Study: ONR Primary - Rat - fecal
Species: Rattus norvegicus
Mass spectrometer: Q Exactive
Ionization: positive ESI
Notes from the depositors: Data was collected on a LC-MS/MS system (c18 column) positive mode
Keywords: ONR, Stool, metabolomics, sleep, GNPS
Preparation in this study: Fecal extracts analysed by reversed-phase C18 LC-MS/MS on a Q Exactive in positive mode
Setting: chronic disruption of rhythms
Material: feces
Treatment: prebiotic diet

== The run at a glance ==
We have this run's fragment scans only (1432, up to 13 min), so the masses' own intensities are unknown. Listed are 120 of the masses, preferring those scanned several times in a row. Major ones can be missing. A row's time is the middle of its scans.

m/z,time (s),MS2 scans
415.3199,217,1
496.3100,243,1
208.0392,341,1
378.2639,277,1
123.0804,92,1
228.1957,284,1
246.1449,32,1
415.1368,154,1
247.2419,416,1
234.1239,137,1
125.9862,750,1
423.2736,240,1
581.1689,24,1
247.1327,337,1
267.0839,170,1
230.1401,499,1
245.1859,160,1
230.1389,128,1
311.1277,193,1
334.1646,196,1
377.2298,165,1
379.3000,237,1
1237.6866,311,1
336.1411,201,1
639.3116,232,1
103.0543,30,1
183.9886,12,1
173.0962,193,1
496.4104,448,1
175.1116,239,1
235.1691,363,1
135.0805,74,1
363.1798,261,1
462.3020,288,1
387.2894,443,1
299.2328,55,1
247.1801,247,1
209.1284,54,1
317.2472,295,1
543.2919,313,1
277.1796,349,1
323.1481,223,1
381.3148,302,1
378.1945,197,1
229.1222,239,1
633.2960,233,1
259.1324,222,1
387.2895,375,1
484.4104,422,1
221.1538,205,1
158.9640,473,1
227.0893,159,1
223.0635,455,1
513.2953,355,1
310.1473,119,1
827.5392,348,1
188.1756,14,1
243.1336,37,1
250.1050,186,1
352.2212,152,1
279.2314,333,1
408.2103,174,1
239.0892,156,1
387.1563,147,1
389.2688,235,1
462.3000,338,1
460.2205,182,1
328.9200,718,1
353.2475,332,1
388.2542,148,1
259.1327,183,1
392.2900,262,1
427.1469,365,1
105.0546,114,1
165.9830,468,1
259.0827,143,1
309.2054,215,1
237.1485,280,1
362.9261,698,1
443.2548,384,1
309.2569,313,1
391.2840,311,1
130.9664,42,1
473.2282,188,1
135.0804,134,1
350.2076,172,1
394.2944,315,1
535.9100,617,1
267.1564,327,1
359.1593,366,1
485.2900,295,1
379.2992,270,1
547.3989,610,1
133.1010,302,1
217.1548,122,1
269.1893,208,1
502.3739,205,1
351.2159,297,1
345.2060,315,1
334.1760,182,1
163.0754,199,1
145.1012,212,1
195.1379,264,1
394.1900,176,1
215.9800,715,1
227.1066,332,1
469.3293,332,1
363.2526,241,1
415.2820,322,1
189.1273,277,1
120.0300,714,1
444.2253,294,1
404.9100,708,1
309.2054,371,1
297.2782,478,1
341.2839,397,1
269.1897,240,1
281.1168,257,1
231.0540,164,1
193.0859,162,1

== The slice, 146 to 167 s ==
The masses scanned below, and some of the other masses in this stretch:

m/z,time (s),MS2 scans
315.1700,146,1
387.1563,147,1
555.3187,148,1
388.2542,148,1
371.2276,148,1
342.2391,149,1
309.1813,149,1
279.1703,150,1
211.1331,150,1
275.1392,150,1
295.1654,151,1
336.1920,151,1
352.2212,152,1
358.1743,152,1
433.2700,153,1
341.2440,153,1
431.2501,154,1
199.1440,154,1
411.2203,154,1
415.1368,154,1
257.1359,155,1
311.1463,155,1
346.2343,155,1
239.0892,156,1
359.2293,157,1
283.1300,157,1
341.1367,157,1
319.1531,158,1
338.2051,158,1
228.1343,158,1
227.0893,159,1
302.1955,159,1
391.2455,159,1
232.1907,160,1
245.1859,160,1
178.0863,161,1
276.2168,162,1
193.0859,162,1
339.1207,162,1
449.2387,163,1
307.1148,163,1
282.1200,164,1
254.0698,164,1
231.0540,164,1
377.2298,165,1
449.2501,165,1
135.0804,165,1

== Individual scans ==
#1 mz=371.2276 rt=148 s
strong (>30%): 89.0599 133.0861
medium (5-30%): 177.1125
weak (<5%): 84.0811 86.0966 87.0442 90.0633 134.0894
[M+H]+ of C16H34O9: Octaethylene glycol, OCCOCCOCCOCCOCCOCCOCCOCCO. Estimated probability 0.92.
Peak assignments:
  m/z 177.1125 C8H17O4+ (*CCOCCOCCOCCO)
  m/z 133.0861 C6H13O3+ (*CCOCCOCCO)
  m/z 89.0599 C4H9O2+ (*CCOCCO)
Candidates for C16H34O9 [M+H]+, with the chance of each:
  92% Octaethylene glycol, OCCOCCOCCOCCOCCOCCOCCOCCO
  8% none of these

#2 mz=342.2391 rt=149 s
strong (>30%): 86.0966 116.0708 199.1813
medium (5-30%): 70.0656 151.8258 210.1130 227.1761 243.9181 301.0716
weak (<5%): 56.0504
Tentatively Ile-Ile-Pro, CCC(C)C(N)C(=O)NC(C(=O)N1CCCC1C(=O)O)C(C)CC or a related isomer (C17H31N3O4, [M+H]+). Estimated probability 0.52.
Peak assignments:
  m/z 227.1761 C12H23N2O2+
  m/z 210.1130 C11H16NO3+
  m/z 199.1813 C11H23N2O+
  m/z 116.0708 C5H10NO2+
  m/z 86.0966 C5H12N+
  m/z 70.0656 C4H8N+
  m/z 56.0504 C3H6N+
Candidates for C17H31N3O4 [M+H]+, with the chance of each:
  25% Ile-Ile-Pro, CCC(C)C(N)C(=O)NC(C(=O)N1CCCC1C(=O)O)C(C)CC
  8% Ile-Leu-Pro, CCC(C)C(N)C(=O)NC(CC(C)C)C(=O)N1CCCC1C(=O)O
  5% Leu-Ile-Pro, CCC(C)C(NC(=O)C(N)CC(C)C)C(=O)N1CCCC1C(=O)O
  5% Leu-Leu-Pro, CC(C)CC(N)C(=O)NC(CC(C)C)C(=O)N1CCCC1C(=O)O
  57% none of these

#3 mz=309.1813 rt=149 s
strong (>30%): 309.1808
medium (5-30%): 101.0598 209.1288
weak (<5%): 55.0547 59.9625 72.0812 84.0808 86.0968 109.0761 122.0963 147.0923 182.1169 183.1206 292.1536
Ion formula probably C16H25N2O4+. Estimated probability 0.58.
Peak assignments:
  m/z 309.1808 C16H25N2O4+ precursor
  m/z 292.1536 C16H22NO4+ (NH3 lost)
  m/z 209.1288 C11H17N2O2+
  m/z 182.1169 C10H16NO2+
  m/z 147.0923 C9H11N2+
  m/z 122.0963 C8H12N+
  m/z 109.0761 C6H9N2+
  m/z 101.0598 C5H9O2+
  m/z 86.0968 C5H12N+
  m/z 84.0808 C5H10N+
  m/z 72.0812 C4H10N+
  m/z 55.0547 C4H7+

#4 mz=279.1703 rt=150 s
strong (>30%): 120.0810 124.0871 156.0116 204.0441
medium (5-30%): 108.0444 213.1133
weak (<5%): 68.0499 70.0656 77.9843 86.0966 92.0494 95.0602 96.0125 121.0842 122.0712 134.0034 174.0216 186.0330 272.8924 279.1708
C15H23N2O3+; most likely C15H22N2O3 as [M+H]+. No structure assigned.

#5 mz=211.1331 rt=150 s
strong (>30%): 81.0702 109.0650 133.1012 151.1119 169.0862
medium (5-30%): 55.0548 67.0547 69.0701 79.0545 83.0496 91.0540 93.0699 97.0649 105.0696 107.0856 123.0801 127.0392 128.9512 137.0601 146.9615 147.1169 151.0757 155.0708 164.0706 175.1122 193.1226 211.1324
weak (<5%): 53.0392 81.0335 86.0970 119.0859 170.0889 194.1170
C12H19O3+; most likely C12H18O3 as [M+H]+. No structure assigned. Estimated probability 0.86.
Peak assignments:
  m/z 211.1324 C12H19O3+ precursor
  m/z 193.1226 C12H17O2+ (H2O lost)
  m/z 175.1122 C12H15O+ (2 H2O lost)
  m/z 169.0862 C9H13O3+ (C3H6 lost)
  m/z 155.0708 C8H11O3+ (C4H8 lost)
  m/z 151.1119 C10H15O+ (C2H4O2 lost)
  m/z 151.0757 C9H11O2+ (C3H8O lost)
  m/z 147.1169 C11H15+ (CH2O2 + H2O lost)
  m/z 137.0601 C8H9O2+ (C4H10O lost)
  m/z 133.1012 C10H13+ (C2H6O3 lost)
  m/z 127.0392 C6H7O3+ (C6H12 lost)
  m/z 123.0801 C8H11O+ (C4H8O2 lost)
  m/z 119.0859 C9H11+ (C3H8O3 lost)
  m/z 109.0650 C7H9O+
  m/z 107.0856 C8H11+
  m/z 105.0696 C8H9+
  m/z 97.0649 C6H9O+
  m/z 93.0699 C7H9+
  m/z 91.0540 C7H7+
  m/z 83.0496 C5H7O+
  m/z 81.0702 C6H9+
  m/z 81.0335 C5H5O+
  m/z 79.0545 C6H7+
  m/z 69.0701 C5H9+
  m/z 67.0547 C5H7+
  m/z 55.0548 C4H7+
Candidates for C12H18O3 [M+H]+, with the chance of each:
  45% Jasmonic acid, CCC=CCC1C(=O)CCC1CC(=O)O
  4% 2-[2-(3-methylbut-2-enyl)-3-oxocyclopentyl]acetic acid, CC(C)=CCC1C(=O)CCC1CC(=O)O
  4% Botryosphaerinone, CCC=CCC1CC(=O)CC1CC(=O)O
  47% none of these

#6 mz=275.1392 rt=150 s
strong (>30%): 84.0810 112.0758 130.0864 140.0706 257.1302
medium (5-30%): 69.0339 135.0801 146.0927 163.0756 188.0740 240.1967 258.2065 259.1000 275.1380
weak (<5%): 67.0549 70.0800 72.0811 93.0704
C15H19N2O3+; most likely C15H18N2O3 as [M+H]+. No structure assigned. Estimated probability 0.93.
Peak assignments:
  m/z 275.1380 C15H19N2O3+ precursor
  m/z 163.0756 C10H11O2+
  m/z 140.0706 C7H10NO2+
  m/z 135.0801 C9H11O+
  m/z 130.0864 C6H12NO2+
  m/z 112.0758 C6H10NO+
  m/z 93.0704 C7H9+
  m/z 84.0810 C5H10N+
  m/z 69.0339 C4H5O+
Candidates for C15H18N2O3 [M+H]+, with the chance of each:
  10% O=C(O)CCCCNCC(=O)c1c[nH]c2ccccc12 (in silico)
  90% none of these

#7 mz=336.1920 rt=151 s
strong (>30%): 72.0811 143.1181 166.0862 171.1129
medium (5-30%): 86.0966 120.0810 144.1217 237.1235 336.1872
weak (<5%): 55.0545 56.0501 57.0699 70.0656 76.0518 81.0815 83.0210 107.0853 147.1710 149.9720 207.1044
Tentatively Ala-Val-Phe, CC(N)C(=O)NC(C(=O)NC(Cc1ccccc1)C(=O)O)C(C)C or a related isomer (C17H25N3O4, [M+H]+). Estimated probability 0.53. Class: Polypeptides.
Peak assignments:
  m/z 237.1235 C12H17N2O3+ (C5H9NO lost)
  m/z 171.1129 C8H15N2O2+
  m/z 166.0862 C9H12NO2+
  m/z 143.1181 C7H15N2O+
  m/z 120.0810 C8H10N+
  m/z 86.0966 C5H12N+
  m/z 72.0811 C4H10N+
Candidates for C17H25N3O4 [M+H]+, with the chance of each:
  25% Ala-Val-Phe, CC(N)C(=O)NC(C(=O)NC(Cc1ccccc1)C(=O)O)C(C)C
  7% Val-Ala-Phe, CC(NC(=O)C(N)C(C)C)C(=O)NC(Cc1ccccc1)C(=O)O
  68% none of these

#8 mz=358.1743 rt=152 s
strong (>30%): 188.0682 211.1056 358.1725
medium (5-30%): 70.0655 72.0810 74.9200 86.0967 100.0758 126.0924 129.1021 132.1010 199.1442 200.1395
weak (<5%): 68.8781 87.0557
Elutes with scan 7, and the two masses fit one molecule, C17H25N3O4, as [M+H]+ there and [M+Na]+ here. Tentatively Ala-Val-Phe, CC(N)C(=O)NC(C(=O)NC(Cc1ccccc1)C(=O)O)C(C)C or a related isomer (C17H25N3O4, [M+Na]+). This ion alone may not settle the call. Estimated probability 0.52.
Peak assignments:
  m/z 358.1725 C17H25N3NaO4+ precursor
  m/z 211.1056 C8H16N2NaO3+
  m/z 200.1395 C9H18N3O2+
  m/z 199.1442 C10H19N2O2+
  m/z 188.0682 C9H11NNaO2+
  m/z 129.1021 C6H13N2O+
  m/z 126.0924 C7H12NO+
  m/z 100.0758 C5H10NO+
  m/z 87.0557 C3H7N2O+
  m/z 86.0967 C5H12N+
  m/z 72.0810 C4H10N+
  m/z 70.0655 C4H8N+

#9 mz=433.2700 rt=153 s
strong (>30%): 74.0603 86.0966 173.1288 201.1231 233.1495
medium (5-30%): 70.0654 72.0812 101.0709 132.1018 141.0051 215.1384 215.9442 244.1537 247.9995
Ranked ion formulas (unconfirmed): C24H37N2O5+ 0.53. Under C24H37N2O5+: assigned ions: 244.1537 C12H22NO4+, 233.1495 C10H21N2O4+, 215.1384 C10H19N2O3+, 201.1231 C9H17N2O3+, 173.1288 C8H17N2O2+, 132.1018 C6H14NO2+, 101.0709 C4H9N2O+, 86.0966 C5H12N+, 74.0603 C3H8NO+, 72.0812 C4H10N+, 70.0654 C4H8N+.

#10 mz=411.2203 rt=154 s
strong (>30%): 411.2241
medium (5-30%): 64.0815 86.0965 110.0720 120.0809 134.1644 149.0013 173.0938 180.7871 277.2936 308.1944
C17H32N4NaO6+; most likely C17H32N4O6 as [M+Na]+. No structure assigned. This ion alone may not settle the call. Estimated probability 0.89.
Peak assignments:
  m/z 411.2241 C17H32N4NaO6+ precursor
  m/z 308.1944 C14H27N3NaO3+
  m/z 173.0938 C10H14NaO+
  m/z 120.0809 C8H10N+
  m/z 110.0720 C5H8N3+
  m/z 86.0965 C5H12N+

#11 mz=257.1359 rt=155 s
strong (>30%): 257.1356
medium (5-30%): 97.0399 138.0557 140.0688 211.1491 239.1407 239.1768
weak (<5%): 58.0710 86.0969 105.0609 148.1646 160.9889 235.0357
Low-mass fragments fit 97.0399 C4H5N2O+, 86.0969 C5H12N+.

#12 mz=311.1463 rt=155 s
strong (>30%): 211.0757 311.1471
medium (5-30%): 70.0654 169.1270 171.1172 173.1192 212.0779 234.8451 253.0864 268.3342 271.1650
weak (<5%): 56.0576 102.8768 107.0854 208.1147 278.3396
Ion formula probably C14H24NaO6+. A better scan would help confirm this.

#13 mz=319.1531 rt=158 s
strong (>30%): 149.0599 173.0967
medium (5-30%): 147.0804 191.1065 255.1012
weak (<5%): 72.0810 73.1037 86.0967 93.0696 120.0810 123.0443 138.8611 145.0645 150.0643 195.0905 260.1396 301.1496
Ion formula probably C18H23O5+. Estimated probability 0.70.
Peak assignments:
  m/z 255.1012 C16H15O3+
  m/z 191.1065 C12H15O2+
  m/z 173.0967 C12H13O+
  m/z 149.0599 C9H9O2+
  m/z 147.0804 C10H11O+
  m/z 123.0443 C7H7O2+

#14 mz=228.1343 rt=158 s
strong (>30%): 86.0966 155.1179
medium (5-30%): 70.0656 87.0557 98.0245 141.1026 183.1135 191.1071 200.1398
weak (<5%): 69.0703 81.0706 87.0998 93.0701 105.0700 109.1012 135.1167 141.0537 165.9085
Ion formula probably C10H18N3O3+. The call may need more than this one scan. Estimated probability 0.83.
Peak assignments:
  m/z 200.1398 C9H18N3O2+ (CO lost)
  m/z 183.1135 C9H15N2O2+ (CH3NO lost)
  m/z 155.1179 C8H15N2O+ (C2H3NO2 lost)
  m/z 141.1026 C7H13N2O+ (C3H5NO2 lost)
  m/z 109.1012 C8H13+
  m/z 98.0245 C4H4NO2+
  m/z 87.0557 C3H7N2O+
  m/z 86.0966 C5H12N+
  m/z 70.0656 C4H8N+

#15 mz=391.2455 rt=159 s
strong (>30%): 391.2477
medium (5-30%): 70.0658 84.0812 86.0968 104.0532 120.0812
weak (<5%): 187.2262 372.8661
Low-mass fragments fit 120.0812 C8H10N+, 86.0968 C5H12N+, 84.0812 C5H10N+, 70.0658 C4H8N+.

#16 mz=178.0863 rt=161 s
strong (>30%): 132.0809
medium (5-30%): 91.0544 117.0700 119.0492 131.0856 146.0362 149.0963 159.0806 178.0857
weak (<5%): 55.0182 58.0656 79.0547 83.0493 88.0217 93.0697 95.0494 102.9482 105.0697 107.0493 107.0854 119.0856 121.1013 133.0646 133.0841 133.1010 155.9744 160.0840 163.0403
C10H12NO2+; most likely C10H11NO2 as [M+H]+. No structure assigned. Estimated probability 0.88.
Peak assignments:
  m/z 178.0857 C10H12NO2+ precursor
  m/z 146.0362 C9H6O2+•
  m/z 132.0809 C9H10N+ (CH2O2 lost)
  m/z 119.0492 C8H7O+ (C2H5NO lost)
  m/z 117.0700 C9H9+ (CH3NO2 lost)
  m/z 91.0544 C7H7+ (C3H5NO2 lost)
Candidates for C10H11NO2 [M+H]+, with the chance of each:
  11% 1,2,3,4-Tetrahydroisoquinoline-3-carboxylic acid, O=C(O)C1Cc2ccccc2CN1
  3% O=C(O)C1NCCc2ccccc21
  86% none of these

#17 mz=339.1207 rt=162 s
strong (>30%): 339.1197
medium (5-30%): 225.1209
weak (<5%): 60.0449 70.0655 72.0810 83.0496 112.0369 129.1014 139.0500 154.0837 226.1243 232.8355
Low-mass fragments fit 139.0500 C6H7N2O2+, 83.0496 C5H7O+, 72.0810 C4H10N+, 70.0655 C4H8N+, 60.0449 C2H6NO+.

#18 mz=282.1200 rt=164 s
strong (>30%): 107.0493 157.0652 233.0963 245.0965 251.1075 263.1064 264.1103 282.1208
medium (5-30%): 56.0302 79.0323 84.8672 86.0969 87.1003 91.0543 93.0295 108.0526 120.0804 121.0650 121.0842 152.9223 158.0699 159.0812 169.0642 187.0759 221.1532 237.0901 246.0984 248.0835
Losses from the precursor: H2O to 264.1103. Low-mass fragments fit 121.0650 C8H9O+, 120.0804 C8H10N+, 107.0493 C7H7O+, 91.0543 C7H7+, 86.0969 C5H12N+.

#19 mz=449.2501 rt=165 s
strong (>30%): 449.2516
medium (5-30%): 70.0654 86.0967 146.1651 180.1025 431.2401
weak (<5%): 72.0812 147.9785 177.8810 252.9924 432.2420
Ranked ion formulas (unconfirmed): C21H33N6O5+ 0.54. The first would be C21H32N6O5 as [M+H]+. Under C21H33N6O5+: assigned ions: 431.2401 C21H31N6O4+, 180.1025 C10H14NO2+, 146.1651 C7H20N3+, 86.0967 C5H12N+, 72.0812 C4H10N+, 70.0654 C4H8N+. Losses from the precursor: H2O to 431.2401.

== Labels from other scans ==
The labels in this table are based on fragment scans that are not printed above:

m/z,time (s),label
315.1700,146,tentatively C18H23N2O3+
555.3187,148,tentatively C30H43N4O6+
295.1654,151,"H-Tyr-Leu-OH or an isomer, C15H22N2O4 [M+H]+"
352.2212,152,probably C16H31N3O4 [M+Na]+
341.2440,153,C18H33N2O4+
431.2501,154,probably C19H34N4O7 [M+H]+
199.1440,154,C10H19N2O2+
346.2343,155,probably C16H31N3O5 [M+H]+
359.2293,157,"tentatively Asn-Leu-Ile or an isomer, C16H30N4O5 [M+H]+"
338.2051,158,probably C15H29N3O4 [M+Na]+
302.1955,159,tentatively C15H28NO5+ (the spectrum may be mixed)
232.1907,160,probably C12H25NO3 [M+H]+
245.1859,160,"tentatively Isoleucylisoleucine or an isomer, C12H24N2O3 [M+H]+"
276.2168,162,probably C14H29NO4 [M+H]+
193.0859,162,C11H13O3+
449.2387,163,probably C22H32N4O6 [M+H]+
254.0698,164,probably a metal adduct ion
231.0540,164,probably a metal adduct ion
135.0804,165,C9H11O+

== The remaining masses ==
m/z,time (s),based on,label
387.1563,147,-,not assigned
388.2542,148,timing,"probably [M+NH4]+ of the molecule that gives 371.2276 (Octaethylene glycol), usually a lab contaminant"
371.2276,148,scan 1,"Octaethylene glycol, C16H34O9 [M+H]+, usually a lab contaminant"
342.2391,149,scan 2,"tentatively Ile-Ile-Pro or an isomer, C17H31N3O4 [M+H]+"
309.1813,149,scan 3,tentatively C16H25N2O4+
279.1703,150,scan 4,probably C15H22N2O3 [M+H]+
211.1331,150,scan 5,probably C12H18O3 [M+H]+
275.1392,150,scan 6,probably C15H18N2O3 [M+H]+
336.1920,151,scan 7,"tentatively Ala-Val-Phe or an isomer, C17H25N3O4 [M+H]+"
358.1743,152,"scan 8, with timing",probably [M+Na]+ of the molecule that gives 336.1920 (tentatively Ala-Val-Phe or an isomer)
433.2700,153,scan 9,not assigned
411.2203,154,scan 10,probably C17H32N4O6 [M+Na]+
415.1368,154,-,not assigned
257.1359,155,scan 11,not assigned
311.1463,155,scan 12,tentatively C14H24NaO6+
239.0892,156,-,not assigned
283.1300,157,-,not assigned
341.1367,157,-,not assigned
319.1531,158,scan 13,tentatively C18H23O5+
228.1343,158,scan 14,tentatively C10H18N3O3+
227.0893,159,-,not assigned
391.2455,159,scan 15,not assigned
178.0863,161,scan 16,probably C10H11NO2 [M+H]+
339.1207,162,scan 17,not assigned
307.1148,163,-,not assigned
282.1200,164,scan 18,not assigned
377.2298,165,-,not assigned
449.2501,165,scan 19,not assigned

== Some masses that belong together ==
- At 148 s, 2 masses probably come from one molecule, Octaethylene glycol (C16H34O9), usually a lab contaminant: 371.2276 [M+H]+ and 388.2542 [M+NH4]+.
- At 151 s, 2 masses probably come from one molecule, tentatively Ala-Val-Phe or an isomer (C17H25N3O4): 336.1920 [M+H]+ and 358.1743 [M+Na]+.